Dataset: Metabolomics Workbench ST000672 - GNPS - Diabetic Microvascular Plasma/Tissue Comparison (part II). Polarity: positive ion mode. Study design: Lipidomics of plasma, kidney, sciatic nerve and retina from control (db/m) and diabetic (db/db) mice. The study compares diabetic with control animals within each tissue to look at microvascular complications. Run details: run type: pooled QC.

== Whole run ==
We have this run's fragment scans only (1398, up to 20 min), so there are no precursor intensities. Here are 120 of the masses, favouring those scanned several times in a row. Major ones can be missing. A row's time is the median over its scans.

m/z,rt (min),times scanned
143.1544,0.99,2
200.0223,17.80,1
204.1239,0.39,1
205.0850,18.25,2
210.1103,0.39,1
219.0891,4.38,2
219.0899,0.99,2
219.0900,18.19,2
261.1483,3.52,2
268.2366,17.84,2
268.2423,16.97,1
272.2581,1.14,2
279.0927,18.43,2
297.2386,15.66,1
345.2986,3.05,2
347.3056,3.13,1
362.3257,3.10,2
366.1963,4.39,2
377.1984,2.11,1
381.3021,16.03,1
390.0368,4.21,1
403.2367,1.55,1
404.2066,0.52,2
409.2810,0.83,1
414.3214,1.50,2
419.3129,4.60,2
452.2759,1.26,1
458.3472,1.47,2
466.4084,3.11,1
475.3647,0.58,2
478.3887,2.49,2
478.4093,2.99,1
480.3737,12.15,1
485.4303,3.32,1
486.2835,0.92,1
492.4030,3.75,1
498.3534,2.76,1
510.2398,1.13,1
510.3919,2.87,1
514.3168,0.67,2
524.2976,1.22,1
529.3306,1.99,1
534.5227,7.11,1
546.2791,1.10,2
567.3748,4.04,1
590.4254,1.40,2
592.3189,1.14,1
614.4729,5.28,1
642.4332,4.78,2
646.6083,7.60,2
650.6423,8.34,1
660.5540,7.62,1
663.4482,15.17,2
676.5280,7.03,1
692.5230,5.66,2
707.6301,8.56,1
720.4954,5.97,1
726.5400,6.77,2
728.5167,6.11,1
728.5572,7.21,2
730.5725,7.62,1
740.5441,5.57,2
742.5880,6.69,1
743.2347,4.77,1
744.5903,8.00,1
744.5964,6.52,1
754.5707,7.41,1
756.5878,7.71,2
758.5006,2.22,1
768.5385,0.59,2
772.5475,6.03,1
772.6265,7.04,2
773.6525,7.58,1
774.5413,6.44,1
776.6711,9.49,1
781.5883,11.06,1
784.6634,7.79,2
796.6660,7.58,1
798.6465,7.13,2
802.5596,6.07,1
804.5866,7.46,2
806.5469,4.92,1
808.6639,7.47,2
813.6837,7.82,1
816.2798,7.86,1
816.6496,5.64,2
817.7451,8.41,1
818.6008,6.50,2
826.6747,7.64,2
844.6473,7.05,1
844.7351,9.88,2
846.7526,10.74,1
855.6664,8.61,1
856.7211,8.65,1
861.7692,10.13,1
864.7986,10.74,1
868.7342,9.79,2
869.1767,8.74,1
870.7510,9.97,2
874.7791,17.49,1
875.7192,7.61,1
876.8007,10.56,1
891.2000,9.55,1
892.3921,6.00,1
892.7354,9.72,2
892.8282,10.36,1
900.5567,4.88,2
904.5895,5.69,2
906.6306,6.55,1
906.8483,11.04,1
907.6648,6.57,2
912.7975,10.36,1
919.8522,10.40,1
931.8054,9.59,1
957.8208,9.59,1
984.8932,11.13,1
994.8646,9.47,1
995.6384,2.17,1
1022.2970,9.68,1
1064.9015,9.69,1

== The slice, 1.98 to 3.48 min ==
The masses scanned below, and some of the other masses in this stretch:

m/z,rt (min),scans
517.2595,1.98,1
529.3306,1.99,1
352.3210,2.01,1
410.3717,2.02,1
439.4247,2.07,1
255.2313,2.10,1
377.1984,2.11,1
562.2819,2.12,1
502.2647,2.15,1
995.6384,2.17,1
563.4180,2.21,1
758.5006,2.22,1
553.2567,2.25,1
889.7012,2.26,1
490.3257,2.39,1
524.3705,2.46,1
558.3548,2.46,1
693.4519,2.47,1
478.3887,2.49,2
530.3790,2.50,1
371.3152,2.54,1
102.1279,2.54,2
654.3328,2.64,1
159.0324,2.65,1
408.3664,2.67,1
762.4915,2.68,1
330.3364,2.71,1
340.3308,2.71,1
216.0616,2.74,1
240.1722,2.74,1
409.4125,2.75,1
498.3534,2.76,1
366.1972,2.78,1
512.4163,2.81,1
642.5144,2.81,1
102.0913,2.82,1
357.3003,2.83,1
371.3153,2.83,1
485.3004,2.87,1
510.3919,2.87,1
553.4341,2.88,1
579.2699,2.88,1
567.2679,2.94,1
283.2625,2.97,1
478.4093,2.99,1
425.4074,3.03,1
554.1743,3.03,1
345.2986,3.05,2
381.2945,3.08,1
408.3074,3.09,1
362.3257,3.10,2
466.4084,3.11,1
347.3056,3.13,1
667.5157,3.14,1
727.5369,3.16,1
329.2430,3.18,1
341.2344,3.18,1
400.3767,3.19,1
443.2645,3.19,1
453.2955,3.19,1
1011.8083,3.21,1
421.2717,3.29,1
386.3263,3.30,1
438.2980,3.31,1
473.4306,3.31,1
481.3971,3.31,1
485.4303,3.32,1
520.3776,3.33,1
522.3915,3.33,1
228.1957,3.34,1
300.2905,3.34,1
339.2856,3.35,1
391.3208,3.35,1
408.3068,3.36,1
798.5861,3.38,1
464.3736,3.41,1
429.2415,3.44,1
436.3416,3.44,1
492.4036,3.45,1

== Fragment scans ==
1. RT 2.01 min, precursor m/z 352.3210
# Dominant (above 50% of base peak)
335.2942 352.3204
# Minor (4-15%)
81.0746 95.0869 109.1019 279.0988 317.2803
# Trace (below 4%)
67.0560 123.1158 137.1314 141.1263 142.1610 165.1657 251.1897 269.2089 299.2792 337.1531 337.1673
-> Ion formula C22H42NO2+; adduct and structure open. A better scan would help confirm this.
Peak assignments:
95.0869 C7H11+
109.1019 C8H13+
335.2942 C22H39O2+ (loss of NH3)
352.3204 precursor

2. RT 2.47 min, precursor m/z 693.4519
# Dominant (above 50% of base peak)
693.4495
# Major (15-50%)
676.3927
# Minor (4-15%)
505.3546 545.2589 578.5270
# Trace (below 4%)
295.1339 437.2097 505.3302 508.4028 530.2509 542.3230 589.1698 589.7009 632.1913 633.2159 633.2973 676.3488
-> Tentative composition C37H66NaO10+. This ion alone may not settle the call.

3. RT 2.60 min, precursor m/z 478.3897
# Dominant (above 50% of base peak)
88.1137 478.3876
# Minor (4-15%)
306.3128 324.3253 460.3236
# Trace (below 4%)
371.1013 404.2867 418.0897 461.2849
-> Ion formula C29H52NO4+; adduct and structure open. A better scan would help confirm this.

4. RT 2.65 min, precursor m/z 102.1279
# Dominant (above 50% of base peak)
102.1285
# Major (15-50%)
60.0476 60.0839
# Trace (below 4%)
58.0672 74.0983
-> Tentative composition C6H16N+.

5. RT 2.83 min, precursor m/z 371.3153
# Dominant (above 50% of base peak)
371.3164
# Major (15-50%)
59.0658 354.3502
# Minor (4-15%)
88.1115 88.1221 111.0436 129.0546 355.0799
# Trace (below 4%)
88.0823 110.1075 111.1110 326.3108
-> Tentative composition C22H43O4+. The call may need more than this one scan.

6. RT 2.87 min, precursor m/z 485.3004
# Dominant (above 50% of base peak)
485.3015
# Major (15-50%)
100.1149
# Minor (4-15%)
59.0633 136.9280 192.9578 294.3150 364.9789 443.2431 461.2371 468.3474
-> Tentative composition C28H46KO4+. This ion alone may not settle the call.

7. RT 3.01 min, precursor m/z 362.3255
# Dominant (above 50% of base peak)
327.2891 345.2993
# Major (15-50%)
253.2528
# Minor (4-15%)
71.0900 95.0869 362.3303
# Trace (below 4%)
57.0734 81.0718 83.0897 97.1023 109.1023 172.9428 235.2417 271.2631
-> Probably MG 17:0, C20H40O4, as [M+NH4]+.
Peak assignments:
95.0869 C7H11+
253.2528 C17H33O+
327.2891 C20H39O3+ (loss of H2O + NH3)
345.2993 C20H41O4+ (loss of NH3)
362.3303 precursor

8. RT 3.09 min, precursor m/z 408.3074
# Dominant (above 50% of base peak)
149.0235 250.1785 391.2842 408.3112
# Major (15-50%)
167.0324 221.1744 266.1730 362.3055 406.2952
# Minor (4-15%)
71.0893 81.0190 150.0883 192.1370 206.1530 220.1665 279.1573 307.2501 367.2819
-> Ion formula C24H42NO4+; adduct and structure open. Class: Benzene and substituted derivatives.
Peak assignments:
149.0235 C8H5O3+
192.1370 C12H18NO+
206.1530 C13H20NO+
221.1744 C11H25O4+
250.1785 C15H24NO2+
279.1573 C16H23O4+
362.3055 C23H40NO2+ (loss of CH2O2)
367.2819 C22H39O4+ (loss of C2H3N)
391.2842 C24H39O4+ (loss of NH3)
408.3112 precursor

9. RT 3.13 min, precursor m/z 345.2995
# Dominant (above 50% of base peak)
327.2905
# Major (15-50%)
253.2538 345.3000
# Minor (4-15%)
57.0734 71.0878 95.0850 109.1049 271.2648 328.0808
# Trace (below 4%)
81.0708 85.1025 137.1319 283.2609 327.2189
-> Elutes with scan 7, and the two masses fit one molecule, C20H40O4, as [M+NH4]+ there and [M+H]+ here. A weak lead: MG 17:0, C20H40O4, [M+H]+.
Peak assignments:
95.0850 C7H11+
253.2538 C17H33O+ (loss of C3H8O3)
271.2648 C17H35O2+ (loss of C3H6O2)
327.2905 C20H39O3+ (loss of H2O)
345.3000 precursor

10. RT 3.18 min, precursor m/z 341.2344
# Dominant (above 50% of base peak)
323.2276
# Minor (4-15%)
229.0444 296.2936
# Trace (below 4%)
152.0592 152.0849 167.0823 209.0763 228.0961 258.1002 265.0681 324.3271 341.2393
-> Probably not a sample metabolite as such: calcium adduct ion, CaC18H37O3+.

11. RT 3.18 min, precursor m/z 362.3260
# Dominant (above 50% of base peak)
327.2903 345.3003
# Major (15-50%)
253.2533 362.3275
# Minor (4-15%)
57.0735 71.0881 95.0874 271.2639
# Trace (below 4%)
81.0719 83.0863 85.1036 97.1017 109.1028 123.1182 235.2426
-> Probably MG 17:0, C20H40O4, as [M+NH4]+.
Peak assignments:
253.2533 C17H33O+
271.2639 C17H35O2+ (loss of C3H9NO2)
327.2903 C20H39O3+ (loss of H2O + NH3)
345.3003 C20H41O4+ (loss of NH3)
362.3275 precursor

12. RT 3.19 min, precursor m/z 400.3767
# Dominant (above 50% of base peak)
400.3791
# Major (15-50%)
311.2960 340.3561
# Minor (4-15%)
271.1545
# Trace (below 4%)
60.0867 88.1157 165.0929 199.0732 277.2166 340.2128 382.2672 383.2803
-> Tentative composition C24H50NO3+. A better scan would help confirm this.
Peak assignments:
311.2960 C20H39O2+ (loss of C4H11NO)
340.3561 C22H46NO+ (loss of C2H4O2)
400.3791 precursor

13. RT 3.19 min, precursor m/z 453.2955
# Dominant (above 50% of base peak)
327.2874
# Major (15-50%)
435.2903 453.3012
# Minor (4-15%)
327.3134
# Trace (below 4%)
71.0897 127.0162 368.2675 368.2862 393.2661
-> Ion C22H46O7P+, likely [M+H]+ of C22H45O7P; structure open.
Structure candidates for C22H45O7P [M+H]+, most likely first:
CCCCCCCCCCCCCCCCC(=O)OCC(O)COP(=O)(OC)OC (in silico), p=0.15
something else, p=0.85
Peak assignments:
327.2874 C20H39O3+
435.2903 C22H44O6P+ (loss of H2O)
453.3012 precursor

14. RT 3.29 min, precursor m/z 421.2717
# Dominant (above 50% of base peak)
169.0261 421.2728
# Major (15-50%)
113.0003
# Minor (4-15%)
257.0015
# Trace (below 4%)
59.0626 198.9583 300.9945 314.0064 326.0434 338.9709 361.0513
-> Candidate ion formulas, none certain: C21H42O6P+, score 0.14.

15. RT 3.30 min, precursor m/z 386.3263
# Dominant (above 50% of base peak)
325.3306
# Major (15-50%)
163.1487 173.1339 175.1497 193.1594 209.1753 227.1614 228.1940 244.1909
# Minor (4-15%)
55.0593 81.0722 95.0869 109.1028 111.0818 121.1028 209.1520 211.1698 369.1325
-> Small ions: 163.1487 C12H19+, 111.0818 C7H11O+, 95.0869 C7H11+.

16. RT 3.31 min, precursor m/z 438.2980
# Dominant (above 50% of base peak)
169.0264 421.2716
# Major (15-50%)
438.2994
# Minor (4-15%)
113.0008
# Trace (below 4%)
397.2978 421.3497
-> Precursor loses NH3 to 421.2716. Candidate ion formulas, none certain: C21H45NO6P+, score 0.42.

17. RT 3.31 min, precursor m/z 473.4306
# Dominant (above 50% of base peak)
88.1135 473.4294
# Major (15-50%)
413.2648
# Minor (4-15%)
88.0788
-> Small ions: 88.1135 C5H14N+. Candidate ion formulas, none certain: C27H57N2O4+, score 0.38.

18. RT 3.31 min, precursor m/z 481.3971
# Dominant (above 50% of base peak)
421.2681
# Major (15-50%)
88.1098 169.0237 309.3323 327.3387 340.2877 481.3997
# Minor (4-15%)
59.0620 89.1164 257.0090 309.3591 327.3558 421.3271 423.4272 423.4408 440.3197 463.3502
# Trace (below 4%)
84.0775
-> Tentative composition C28H53N2O4+. This ion alone may not settle the call.

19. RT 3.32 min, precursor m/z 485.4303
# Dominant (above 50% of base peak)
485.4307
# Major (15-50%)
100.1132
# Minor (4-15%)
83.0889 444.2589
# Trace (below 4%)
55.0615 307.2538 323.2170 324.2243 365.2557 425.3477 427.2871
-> Small ions: 100.1132 C6H14N+. Candidate ion formulas, none certain: C28H57N2O4+, score 0.13.

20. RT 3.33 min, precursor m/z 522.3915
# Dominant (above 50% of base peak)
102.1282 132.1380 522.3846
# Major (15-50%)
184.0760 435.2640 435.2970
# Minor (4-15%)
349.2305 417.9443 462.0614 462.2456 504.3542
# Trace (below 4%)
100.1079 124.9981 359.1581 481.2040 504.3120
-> Small ions: 132.1380 C7H18NO+, 102.1282 C6H16N+.

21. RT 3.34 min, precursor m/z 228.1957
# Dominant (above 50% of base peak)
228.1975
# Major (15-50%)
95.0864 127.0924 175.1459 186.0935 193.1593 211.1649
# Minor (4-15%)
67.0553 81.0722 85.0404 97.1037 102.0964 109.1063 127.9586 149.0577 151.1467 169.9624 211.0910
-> Ion formula C13H26NO2+; adduct and structure open.

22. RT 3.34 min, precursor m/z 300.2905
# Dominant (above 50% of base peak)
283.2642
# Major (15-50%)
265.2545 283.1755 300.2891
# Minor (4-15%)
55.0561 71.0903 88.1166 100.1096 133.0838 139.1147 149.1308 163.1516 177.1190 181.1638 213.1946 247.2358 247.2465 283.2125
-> Ion formula C18H38NO2+; adduct and structure open. A better scan would help confirm this.
Peak assignments:
265.2545 C18H33O+ (loss of H2O + NH3)
283.2642 C18H35O2+ (loss of NH3)
300.2891 precursor

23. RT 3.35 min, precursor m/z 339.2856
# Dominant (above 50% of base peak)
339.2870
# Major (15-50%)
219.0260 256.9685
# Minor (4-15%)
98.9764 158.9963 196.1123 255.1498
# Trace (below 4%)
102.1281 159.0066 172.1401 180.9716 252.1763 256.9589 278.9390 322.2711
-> Tentative composition C19H40NaO3+. This ion alone may not settle the call.

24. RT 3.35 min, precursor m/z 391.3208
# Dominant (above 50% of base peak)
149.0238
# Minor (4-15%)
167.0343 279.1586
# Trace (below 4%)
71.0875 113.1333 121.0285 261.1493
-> Ion C25H43O3+, likely [M+H]+ of C25H42O3; structure open.

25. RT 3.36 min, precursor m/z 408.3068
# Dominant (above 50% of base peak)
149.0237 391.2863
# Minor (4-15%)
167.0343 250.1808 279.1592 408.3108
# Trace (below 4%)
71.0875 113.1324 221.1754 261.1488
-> Ion C24H42NO4+, likely [M+NH4]+ of C24H38O4; structure open. Class: Benzene and substituted derivatives.
Peak assignments:
149.0237 C8H5O3+
167.0343 C8H7O4+
250.1808 C15H24NO2+
279.1592 C16H23O4+
391.2863 C24H39O4+ (loss of NH3)
408.3108 precursor

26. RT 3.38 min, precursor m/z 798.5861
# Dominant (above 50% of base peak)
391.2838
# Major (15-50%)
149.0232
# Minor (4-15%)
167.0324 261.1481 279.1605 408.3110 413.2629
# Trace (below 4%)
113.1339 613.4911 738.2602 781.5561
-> Appears at about the same time as scan 25, and the two masses fit one molecule, C24H38O4, as [M+NH4]+ there and [2M+NH4]+ here. So this ion is probably C48H80NO8+.
Peak assignments:
149.0232 C8H5O3+
261.1481 C16H21O3+
279.1605 C16H23O4+
391.2838 C24H39O4+
408.3110 C24H42NO4+

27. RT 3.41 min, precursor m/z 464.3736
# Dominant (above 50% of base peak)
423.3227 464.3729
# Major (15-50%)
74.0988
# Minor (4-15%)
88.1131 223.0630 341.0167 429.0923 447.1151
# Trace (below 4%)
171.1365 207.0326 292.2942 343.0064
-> Ion formula C28H50NO4+; adduct and structure open. A better scan would help confirm this.

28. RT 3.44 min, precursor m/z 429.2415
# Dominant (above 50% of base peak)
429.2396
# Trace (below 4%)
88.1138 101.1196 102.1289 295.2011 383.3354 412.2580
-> Tentative composition C24H38KO4+. This ion alone may not settle the call.

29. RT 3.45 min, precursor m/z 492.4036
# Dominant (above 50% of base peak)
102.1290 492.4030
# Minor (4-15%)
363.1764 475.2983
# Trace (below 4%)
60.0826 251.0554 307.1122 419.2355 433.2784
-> Tentative composition C30H54NO4+. A better scan would help confirm this.

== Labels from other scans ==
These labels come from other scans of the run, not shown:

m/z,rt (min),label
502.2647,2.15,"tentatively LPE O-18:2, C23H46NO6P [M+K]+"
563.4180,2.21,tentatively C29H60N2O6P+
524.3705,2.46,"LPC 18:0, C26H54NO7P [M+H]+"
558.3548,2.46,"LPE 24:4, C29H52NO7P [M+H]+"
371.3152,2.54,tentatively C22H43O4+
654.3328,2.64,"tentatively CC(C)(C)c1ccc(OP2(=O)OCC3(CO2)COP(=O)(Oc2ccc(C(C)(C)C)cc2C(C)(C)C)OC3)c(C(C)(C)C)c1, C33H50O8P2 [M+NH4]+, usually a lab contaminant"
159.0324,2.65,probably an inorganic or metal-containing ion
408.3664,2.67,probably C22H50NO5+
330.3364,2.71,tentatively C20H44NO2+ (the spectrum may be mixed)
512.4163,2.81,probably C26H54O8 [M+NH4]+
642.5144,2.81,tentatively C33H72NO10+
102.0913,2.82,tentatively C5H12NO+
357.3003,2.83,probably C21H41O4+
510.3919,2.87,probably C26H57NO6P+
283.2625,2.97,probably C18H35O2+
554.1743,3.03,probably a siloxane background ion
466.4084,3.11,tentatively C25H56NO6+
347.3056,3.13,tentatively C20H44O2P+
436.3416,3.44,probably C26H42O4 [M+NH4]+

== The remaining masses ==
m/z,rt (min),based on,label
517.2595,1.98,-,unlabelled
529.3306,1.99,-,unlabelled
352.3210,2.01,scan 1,probably C22H42NO2+
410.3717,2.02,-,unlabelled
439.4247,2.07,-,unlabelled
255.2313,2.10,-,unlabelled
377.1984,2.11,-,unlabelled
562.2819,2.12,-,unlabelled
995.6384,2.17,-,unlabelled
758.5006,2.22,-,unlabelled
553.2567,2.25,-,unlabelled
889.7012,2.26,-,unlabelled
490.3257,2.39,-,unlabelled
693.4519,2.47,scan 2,tentatively C37H66NaO10+
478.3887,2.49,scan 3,probably C29H52NO4+
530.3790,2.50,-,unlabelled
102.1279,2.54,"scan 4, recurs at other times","tentatively C6H16N+ (perhaps background, or a peak's tail)"
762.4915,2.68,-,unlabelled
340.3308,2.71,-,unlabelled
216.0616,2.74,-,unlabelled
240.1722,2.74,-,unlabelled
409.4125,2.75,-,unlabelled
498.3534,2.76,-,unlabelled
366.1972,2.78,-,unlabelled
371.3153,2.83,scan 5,tentatively C22H43O4+
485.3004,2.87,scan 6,tentatively C28H46KO4+
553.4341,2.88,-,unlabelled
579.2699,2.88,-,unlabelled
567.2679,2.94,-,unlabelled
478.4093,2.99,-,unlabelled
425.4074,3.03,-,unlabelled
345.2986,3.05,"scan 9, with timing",probably [M+H]+ of the molecule that gives 362.3257 (likely MG 17:0)
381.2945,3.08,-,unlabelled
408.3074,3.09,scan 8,C24H42NO4+
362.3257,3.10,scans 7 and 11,"likely MG 17:0, C20H40O4 [M+NH4]+"
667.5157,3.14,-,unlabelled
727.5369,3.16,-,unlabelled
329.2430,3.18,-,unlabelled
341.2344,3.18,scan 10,probably a calcium adduct ion
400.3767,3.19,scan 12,tentatively C24H50NO3+
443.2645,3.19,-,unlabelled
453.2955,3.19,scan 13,probably C22H45O7P [M+H]+
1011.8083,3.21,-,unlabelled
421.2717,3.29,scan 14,unlabelled
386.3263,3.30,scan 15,unlabelled
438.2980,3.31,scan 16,unlabelled
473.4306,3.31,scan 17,unlabelled
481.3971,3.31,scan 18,tentatively C28H53N2O4+
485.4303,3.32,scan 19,unlabelled
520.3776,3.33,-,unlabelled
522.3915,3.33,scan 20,unlabelled
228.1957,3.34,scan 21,probably C13H26NO2+
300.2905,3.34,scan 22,probably C18H38NO2+
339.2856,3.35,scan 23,tentatively C19H40NaO3+
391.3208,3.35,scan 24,probably C25H42O3 [M+H]+
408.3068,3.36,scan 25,probably C24H38O4 [M+NH4]+
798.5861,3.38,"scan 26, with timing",probably [2M+NH4]+ of the molecule that gives 408.3068 (C24H38O4)
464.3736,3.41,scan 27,probably C28H50NO4+
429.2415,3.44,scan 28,tentatively C24H38KO4+
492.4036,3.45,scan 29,tentatively C30H54NO4+

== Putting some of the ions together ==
- At 3.10 min, 2 masses probably come from one molecule, likely MG 17:0 (C20H40O4): 362.3257 [M+NH4]+ and 345.2986 [M+H]+.
- At 3.36 min, 2 masses probably come from one molecule, C24H38O4: 408.3068 [M+NH4]+ and 798.5861 [2M+NH4]+.